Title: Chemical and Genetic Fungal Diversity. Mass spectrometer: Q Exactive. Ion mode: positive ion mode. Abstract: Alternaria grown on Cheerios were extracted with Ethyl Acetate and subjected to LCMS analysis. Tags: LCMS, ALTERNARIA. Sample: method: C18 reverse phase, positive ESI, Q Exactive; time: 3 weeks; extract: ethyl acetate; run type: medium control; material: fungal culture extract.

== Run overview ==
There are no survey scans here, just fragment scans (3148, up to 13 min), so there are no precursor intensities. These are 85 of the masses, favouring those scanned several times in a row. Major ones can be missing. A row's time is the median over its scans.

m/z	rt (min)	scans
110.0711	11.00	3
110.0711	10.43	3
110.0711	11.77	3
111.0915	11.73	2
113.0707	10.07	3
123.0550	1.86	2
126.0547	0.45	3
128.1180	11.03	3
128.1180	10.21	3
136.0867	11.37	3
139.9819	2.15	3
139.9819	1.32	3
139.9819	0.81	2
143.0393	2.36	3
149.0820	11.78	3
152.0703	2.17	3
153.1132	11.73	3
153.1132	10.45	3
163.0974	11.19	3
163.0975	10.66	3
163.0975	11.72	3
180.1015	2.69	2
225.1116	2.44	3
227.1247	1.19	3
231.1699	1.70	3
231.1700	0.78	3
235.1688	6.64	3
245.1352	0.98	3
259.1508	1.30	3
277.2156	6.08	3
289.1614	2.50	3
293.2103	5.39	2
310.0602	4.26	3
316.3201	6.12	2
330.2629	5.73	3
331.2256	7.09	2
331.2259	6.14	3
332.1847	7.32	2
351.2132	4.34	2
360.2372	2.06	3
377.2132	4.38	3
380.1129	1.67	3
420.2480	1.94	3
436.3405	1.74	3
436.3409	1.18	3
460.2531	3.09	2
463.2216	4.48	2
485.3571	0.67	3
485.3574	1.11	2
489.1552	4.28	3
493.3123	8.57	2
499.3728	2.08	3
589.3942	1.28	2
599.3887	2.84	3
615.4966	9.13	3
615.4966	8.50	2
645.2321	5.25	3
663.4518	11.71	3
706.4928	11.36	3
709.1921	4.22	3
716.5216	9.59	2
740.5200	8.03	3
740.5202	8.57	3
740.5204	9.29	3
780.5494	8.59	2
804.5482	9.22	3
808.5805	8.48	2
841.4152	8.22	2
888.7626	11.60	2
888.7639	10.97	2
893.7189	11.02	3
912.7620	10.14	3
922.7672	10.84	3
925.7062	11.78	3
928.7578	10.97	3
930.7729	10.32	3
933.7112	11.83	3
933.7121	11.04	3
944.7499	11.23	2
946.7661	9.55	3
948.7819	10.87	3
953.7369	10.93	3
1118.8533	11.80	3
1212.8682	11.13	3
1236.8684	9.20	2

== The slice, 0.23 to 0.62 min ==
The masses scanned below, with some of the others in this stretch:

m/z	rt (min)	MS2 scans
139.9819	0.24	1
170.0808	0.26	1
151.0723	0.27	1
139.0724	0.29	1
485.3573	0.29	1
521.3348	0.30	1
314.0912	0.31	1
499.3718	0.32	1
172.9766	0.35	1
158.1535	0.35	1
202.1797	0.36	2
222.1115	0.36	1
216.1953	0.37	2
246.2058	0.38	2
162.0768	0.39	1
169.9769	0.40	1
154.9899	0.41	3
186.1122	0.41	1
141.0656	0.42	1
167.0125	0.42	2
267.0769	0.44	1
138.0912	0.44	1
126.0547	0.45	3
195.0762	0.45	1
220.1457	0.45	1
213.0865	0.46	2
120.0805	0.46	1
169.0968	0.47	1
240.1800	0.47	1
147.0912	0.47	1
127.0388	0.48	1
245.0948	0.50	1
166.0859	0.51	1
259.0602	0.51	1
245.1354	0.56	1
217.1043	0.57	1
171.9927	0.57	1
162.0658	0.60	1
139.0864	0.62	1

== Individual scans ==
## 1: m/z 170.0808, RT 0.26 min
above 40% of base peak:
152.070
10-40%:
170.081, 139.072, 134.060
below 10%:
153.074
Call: Ion C8H12NO3+, likely [M+H]+ of C8H11NO3; structure open. Confidence 0.99.
Structure candidates for C8H11NO3 [M+H]+, most likely first:
- 0.18 Norepinephrine, NCC(O)c1ccc(O)c(O)c1
- 0.09 pyridoxine, Cc1ncc(CO)c(CO)c1O
- 0.73 not listed
Assigned peaks:
- 134.060 = C8H8NO+ (2 H2O lost)
- 152.070 = C8H10NO2+ (H2O lost)
- 170.081 = precursor

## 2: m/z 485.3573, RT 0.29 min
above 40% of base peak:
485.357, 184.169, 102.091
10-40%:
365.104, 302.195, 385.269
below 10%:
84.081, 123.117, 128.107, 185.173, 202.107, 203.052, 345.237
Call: Ion C26H49N2O6+, likely [M+H]+ of C26H48N2O6; structure open. Confidence 0.97.
Structure candidates for C26H48N2O6 [M+H]+, most likely first:
- 0.49 CC1(C)CC(OC(=O)CCC(=O)OC2CC(C)(C)N(CCO)C(C)(C)C2)CC(C)(C)N1CCO
- 0.05 CCON1C(C)(C)CC(OC(=O)CCC(=O)OC2CC(C)(C)N(OCC)C(C)(C)C2)CC1(C)C
- 0.46 not listed
Assigned peaks:
- 84.081 = C5H10N+
- 102.091 = C5H12NO+
- 123.117 = C9H15+
- 128.107 = C7H14NO+
- 184.169 = C11H22NO+
- 202.107 = C9H16NO4+
- 302.195 = C15H28NO5+ (C11H21NO lost)
- 385.269 = C20H37N2O5+ (C6H12O lost)
- 485.357 = precursor

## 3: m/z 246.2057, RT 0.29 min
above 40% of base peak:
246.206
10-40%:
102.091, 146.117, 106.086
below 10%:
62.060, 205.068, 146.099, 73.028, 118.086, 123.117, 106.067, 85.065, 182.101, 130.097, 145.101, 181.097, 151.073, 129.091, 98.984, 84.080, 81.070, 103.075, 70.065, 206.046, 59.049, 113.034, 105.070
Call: Composition C13H28NO3+; not identified further. Confidence 0.94.
Assigned peaks:
- 62.060 = C2H8NO+ (C11H20O2 lost)
- 73.028 = C3H5O2+ (C10H23NO lost)
- 85.065 = C5H9O+ (C8H19NO2 lost)
- 102.091 = C5H12NO+ (C8H16O2 lost)
- 106.086 = C4H12NO2+ (C9H16O lost)
- 118.086 = C5H12NO2+ (C8H16O lost)
- 123.117 = C9H15+
- 129.091 = C7H13O2+ (C6H15NO lost)
- 146.117 = C7H16NO2+ (C6H12O lost)
- 246.206 = precursor

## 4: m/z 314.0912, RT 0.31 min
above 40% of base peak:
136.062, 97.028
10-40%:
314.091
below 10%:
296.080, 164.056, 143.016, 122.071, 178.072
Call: Putatively 5'-Deoxy-5'-(methylsulfinyl)adenosine (C11H15N5O4S, [M+H]+): CS(=O)CC1OC(n2cnc3c(N)ncnc32)C(O)C1O.
Assigned peaks:
- 97.028 = C5H5O2+
- 136.062 = C5H6N5+ protonated adenine
- 143.016 = C6H7O2S+ (C5H9N5O2 lost)
- 164.056 = C6H6N5O+ (C5H10O3S lost)
- 178.072 = C7H8N5O+ (C4H8O3S lost)
- 314.091 = precursor

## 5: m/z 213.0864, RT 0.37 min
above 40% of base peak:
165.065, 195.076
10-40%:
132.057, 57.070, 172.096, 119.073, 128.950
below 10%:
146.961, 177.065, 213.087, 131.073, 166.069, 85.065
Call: Level 3: C9H12N2O4 | [M+H]+ | NC(CO)C(O)c1ccc([N+](=O)[O-])cc1 or isomer.
Assigned peaks:
- 119.073 = C8H9N+•
- 165.065 = C8H9N2O2+ (CH4O2 lost)
- 177.065 = C9H9N2O2+ (2 H2O lost)
- 195.076 = C9H11N2O3+ (H2O lost)
- 213.087 = precursor

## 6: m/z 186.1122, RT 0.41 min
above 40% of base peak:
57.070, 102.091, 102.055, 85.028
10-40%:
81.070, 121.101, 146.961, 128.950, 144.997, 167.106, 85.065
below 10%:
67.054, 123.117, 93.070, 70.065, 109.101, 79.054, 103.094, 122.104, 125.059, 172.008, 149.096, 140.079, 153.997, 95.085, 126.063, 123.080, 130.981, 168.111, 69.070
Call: Ion C9H16NO3+, likely [M+H]+ of C9H15NO3; structure open. Confidence 0.83.
Structure candidates for C9H15NO3 [M+H]+, most likely first:
- 0.07 CC(=O)CC(=O)NC(=O)CC(C)C (in silico)
- 0.06 2-methyl-N-(3-oxobutanoyl)butanamide, CCC(C)C(=O)NC(=O)CC(C)=O
- 0.04 N-(3-oxobutanoyl)pentanamide, CCCCC(=O)NC(=O)CC(C)=O
- 0.83 not listed
Assigned peaks:
- 57.070 = C4H9+ (C5H7NO3 lost)
- 67.054 = C5H7+ (C4H9NO3 lost)
- 70.065 = C4H8N+ (C5H8O3 lost)
- 79.054 = C6H7+ (C3H9NO3 lost)
- 81.070 = C6H9+ (C3H7NO3 lost)
- 85.028 = C4H5O2+ (C5H11NO lost)
- 85.065 = C5H9O+ (C4H7NO2 lost)
- 93.070 = C7H9+ (C2H7NO3 lost)
- 102.055 = C4H8NO2+ (C5H8O lost)
- 102.091 = C5H12NO+ (C4H4O2 lost)
- 109.101 = C8H13+ (CH3NO3 lost)
- 125.059 = C7H9O2+ (C2H7NO lost)

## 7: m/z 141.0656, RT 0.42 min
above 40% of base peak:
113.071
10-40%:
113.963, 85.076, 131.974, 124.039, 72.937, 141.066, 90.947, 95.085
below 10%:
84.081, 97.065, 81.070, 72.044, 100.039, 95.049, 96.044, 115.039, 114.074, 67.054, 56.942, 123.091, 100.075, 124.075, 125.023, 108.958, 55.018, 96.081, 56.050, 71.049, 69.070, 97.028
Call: Ion C6H9N2O2+, likely [M+H]+ of C6H8N2O2; structure open. Confidence 0.80.
Assigned peaks:
- 67.054 = C5H7+ (CH2N2O2 lost)
- 72.044 = C3H6NO+ (C3H3NO lost)
- 85.076 = C4H9N2+ (C2O2 lost)
- 96.044 = C5H6NO+ (CH3NO lost)
- 100.039 = C4H6NO2+ (C2H3N lost)
- 113.071 = C5H9N2O+ (CO lost)
- 124.039 = C6H6NO2+ (NH3 lost)
- 141.066 = precursor

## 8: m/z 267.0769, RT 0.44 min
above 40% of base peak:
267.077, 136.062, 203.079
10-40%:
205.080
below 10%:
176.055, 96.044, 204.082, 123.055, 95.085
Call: Composition C10H16N2NaO3S+; not identified further. This ion alone may not settle the call.

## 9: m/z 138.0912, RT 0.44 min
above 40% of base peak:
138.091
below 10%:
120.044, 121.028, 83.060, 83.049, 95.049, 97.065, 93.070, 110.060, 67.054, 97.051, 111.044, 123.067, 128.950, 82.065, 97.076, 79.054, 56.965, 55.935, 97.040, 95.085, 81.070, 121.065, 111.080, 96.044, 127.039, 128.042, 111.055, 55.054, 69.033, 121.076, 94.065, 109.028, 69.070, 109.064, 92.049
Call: Best ion formula, uncertain: C8H12NO+. Confidence 0.75.
Assigned peaks:
- 55.054 = C4H7+ (C4H5NO lost)
- 67.054 = C5H7+ (C3H5NO lost)
- 69.033 = C4H5O+ (C4H7N lost)
- 69.070 = C5H9+ (C3H3NO lost)
- 79.054 = C6H7+ (C2H5NO lost)
- 81.070 = C6H9+ (C2H3NO lost)
- 82.065 = C5H8N+ (C3H4O lost)
- 83.049 = C5H7O+ (C3H5N lost)
- 92.049 = C6H6N+ (C2H6O lost)
- 93.070 = C7H9+ (CH3NO lost)
- 94.065 = C6H8N+ (C2H4O lost)
- 95.049 = C6H7O+ (C2H5N lost)
- 95.085 = C7H11+ (HNCO lost)
- 96.044 = C5H6NO+ (C3H6 lost)
- 97.065 = C6H9O+ (C2H3N lost)
- 109.064 = C7H9O+ (CH3N lost)
- 110.060 = C6H8NO+ (C2H4 lost)
- 111.080 = C7H11O+ (HCN lost)
- 121.065 = C8H9O+ (NH3 lost)
- 123.067 = C7H9NO+•
- 138.091 = precursor

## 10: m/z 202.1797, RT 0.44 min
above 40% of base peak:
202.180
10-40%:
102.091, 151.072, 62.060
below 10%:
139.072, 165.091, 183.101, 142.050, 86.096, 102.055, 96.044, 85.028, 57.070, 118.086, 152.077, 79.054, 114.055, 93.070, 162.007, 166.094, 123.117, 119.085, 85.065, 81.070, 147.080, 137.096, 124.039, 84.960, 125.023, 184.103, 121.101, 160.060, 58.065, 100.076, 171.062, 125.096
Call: Composition C11H24NO2+; not identified further. Confidence 0.98.
Structure candidates for C11H23NO2 [M+H]+, most likely first:
- 0.19 4-Hydroxy-1-(2-hydroxyethyl)-2,2,6,6-tetramethylpiperidine, CC1(C)CC(O)CC(C)(C)N1CCO
- 0.81 not listed
Assigned peaks:
- 57.070 = C4H9+ (C7H15NO2 lost)
- 58.065 = C3H8N+ (C8H16O2 lost)
- 62.060 = C2H8NO+ (C9H16O lost)
- 79.054 = C6H7+
- 81.070 = C6H9+
- 85.028 = C4H5O2+
- 85.065 = C5H9O+ (C6H15NO lost)
- 86.096 = C5H12N+ (C6H12O2 lost)
- 93.070 = C7H9+
- 100.076 = C5H10NO+ (C6H14O lost)
- 102.055 = C4H8NO2+ (C7H16 lost)
- 102.091 = C5H12NO+ (C6H12O lost)
- 118.086 = C5H12NO2+ (C6H12 lost)
- 121.101 = C9H13+
- 123.117 = C9H15+
- 125.096 = C8H13O+
- 202.180 = precursor

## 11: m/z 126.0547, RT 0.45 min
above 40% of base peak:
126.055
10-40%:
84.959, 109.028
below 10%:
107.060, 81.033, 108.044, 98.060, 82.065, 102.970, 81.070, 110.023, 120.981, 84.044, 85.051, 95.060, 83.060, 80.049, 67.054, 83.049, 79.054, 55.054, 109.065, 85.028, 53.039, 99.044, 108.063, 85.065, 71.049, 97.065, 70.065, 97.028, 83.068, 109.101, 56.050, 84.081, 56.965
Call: Composition C6H8NO2+; not identified further. Confidence 0.97.
Assigned peaks:
- 53.039 = C4H5+ (C2H3NO2 lost)
- 55.054 = C4H7+ (C2HNO2 lost)
- 56.050 = C3H6N+ (C3H2O2 lost)
- 67.054 = C5H7+ (CHNO2 lost)
- 70.065 = C4H8N+ (C2O2 lost)
- 71.049 = C4H7O+ (C2HNO lost)
- 80.049 = C5H6N+ (CH2O2 lost)
- 81.033 = C5H5O+ (CH3NO lost)
- 82.065 = C5H8N+ (CO2 lost)
- 83.049 = C5H7O+ (HNCO lost)
- 84.044 = C4H6NO+ (C2H2O lost)
- 85.028 = C4H5O2+ (C2H3N lost)
- 97.028 = C5H5O2+ (CH3N lost)
- 98.060 = C5H8NO+ (CO lost)
- 99.044 = C5H7O2+ (HCN lost)
- 108.044 = C6H6NO+ (H2O lost)
- 109.028 = C6H5O2+ (NH3 lost)
- 110.023 = C5H4NO2+ (CH4 lost)
- 126.055 = precursor

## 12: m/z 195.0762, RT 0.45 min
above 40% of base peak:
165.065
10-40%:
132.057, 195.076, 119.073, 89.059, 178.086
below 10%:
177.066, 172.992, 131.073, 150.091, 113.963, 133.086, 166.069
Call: Appears at about the same time as scan 5, and together they fit one molecule, C9H12N2O4, as [M+H]+ there and [M+H-H2O]+ here. So this ion is probably C9H11N2O3+.
Assigned peaks:
- 119.073 = C8H9N+•
- 165.065 = C8H9N2O2+ (CH2O lost)
- 177.066 = C9H9N2O2+ (H2O lost)
- 195.076 = precursor

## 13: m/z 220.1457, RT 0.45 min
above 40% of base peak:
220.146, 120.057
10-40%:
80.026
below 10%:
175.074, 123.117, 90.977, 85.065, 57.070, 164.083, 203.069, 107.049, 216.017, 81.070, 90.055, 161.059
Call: Ion C11H23ClNO+, likely [M+H]+ of C11H22ClNO; structure open. Confidence 0.76.
Structure candidates for C11H22ClNO [M+H]+, most likely first:
- 0.18 CC1(C)CC(O)CC(C)(C)N1CCCl (in silico)
- 0.82 not listed
Assigned peaks:
- 57.070 = C4H9+ (C7H14ClNO lost)
- 80.026 = C2H7ClN+ (C9H16O lost)
- 85.065 = C5H9O+ (C6H14ClN lost)
- 120.057 = C5H11ClN+ (C6H12O lost)
- 123.117 = C9H15+
- 164.083 = C7H15ClNO+ (C4H8 lost)
- 220.146 = precursor

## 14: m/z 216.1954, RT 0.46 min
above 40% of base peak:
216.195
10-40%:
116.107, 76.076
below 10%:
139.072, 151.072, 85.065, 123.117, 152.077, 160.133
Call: Ion C12H26NO2+, likely [M+H]+ of C12H25NO2; structure open. Confidence 0.99.
Assigned peaks:
- 76.076 = C3H10NO+ (C9H16O lost)
- 85.065 = C5H9O+ (C7H17NO lost)
- 116.107 = C6H14NO+ (C6H12O lost)
- 123.117 = C9H15+
- 216.195 = precursor

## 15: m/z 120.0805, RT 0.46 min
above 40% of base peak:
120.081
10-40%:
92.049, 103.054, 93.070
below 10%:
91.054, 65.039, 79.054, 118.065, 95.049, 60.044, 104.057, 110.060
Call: Composition C8H10N+; not identified further. Confidence 1.00.
Assigned peaks:
- 65.039 = C5H5+ (C3H5N lost)
- 79.054 = C6H7+ (C2H3N lost)
- 91.054 = C7H7+ (CH3N lost)
- 92.049 = C6H6N+ (C2H4 lost)
- 93.070 = C7H9+ (HCN lost)
- 103.054 = C8H7+ (NH3 lost)
- 120.081 = precursor

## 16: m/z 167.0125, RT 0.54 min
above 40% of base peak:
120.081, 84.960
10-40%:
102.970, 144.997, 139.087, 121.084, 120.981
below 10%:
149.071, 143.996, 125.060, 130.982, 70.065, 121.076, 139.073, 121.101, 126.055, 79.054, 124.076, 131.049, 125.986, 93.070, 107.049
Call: Reads as calcium adduct ion (CaC5H7N2O2+). This scan alone may not settle the call. Confidence 0.84.

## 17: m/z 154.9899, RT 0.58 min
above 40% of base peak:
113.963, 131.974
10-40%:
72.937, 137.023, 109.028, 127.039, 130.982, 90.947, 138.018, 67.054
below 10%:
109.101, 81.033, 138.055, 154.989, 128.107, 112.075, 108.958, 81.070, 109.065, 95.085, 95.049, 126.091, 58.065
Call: Reads as iron adduct ion (FeC4H7N2O+). Confidence 0.93.

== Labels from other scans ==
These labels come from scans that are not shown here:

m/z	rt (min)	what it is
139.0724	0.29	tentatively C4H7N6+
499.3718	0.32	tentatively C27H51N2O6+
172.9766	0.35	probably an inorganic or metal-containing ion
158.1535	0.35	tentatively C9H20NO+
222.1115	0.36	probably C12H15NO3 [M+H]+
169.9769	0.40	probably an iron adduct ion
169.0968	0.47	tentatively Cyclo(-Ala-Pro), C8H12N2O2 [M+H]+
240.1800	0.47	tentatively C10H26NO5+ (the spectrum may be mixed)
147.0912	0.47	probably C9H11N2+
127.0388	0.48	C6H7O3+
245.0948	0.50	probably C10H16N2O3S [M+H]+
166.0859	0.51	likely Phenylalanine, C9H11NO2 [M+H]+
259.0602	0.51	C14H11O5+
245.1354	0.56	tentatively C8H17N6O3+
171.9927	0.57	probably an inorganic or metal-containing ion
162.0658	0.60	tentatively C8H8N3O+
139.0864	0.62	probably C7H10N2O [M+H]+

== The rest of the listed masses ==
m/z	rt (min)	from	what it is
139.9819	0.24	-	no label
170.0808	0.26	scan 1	probably C8H11NO3 [M+H]+
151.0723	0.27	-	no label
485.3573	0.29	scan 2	probably C26H48N2O6 [M+H]+
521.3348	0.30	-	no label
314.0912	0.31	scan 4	putatively 5'-Deoxy-5'-(methylsulfinyl)adenosine, C11H15N5O4S [M+H]+
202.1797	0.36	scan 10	C11H24NO2+
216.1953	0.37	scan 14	probably C12H25NO2 [M+H]+
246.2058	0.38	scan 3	C13H28NO3+
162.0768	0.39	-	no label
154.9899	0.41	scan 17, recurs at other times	probably an iron adduct ion (perhaps background, or a peak's tail)
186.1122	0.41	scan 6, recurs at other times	probably C9H15NO3 [M+H]+ (perhaps background, or a peak's tail)
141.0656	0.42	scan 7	probably C6H8N2O2 [M+H]+
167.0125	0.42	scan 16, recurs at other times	probably a calcium adduct ion (perhaps background, or a peak's tail)
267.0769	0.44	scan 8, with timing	probably [M+Na]+ of the molecule that gives 245.0948 (C10H16N2O3S)
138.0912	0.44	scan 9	tentatively C8H12NO+
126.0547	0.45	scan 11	C6H8NO2+
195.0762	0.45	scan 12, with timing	probably [M+H-H2O]+ of the molecule that gives 213.0865 (tentatively NC(CO)C(O)c1ccc([N+](=O)[O-])cc1 or an isomer)
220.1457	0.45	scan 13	probably C11H22ClNO [M+H]+
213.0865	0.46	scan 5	tentatively NC(CO)C(O)c1ccc([N+](=O)[O-])cc1 or an isomer, C9H12N2O4 [M+H]+
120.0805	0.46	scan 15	C8H10N+
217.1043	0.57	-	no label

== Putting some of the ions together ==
- At 0.46 min, 2 masses probably come from one molecule, tentatively NC(CO)C(O)c1ccc([N+](=O)[O-])cc1 or an isomer (C9H12N2O4): 213.0865 [M+H]+ and 195.0762 [M+H-H2O]+.
- At 0.50 min, 2 masses probably come from one molecule, C10H16N2O3S: 245.0948 [M+H]+ and 267.0769 [M+Na]+.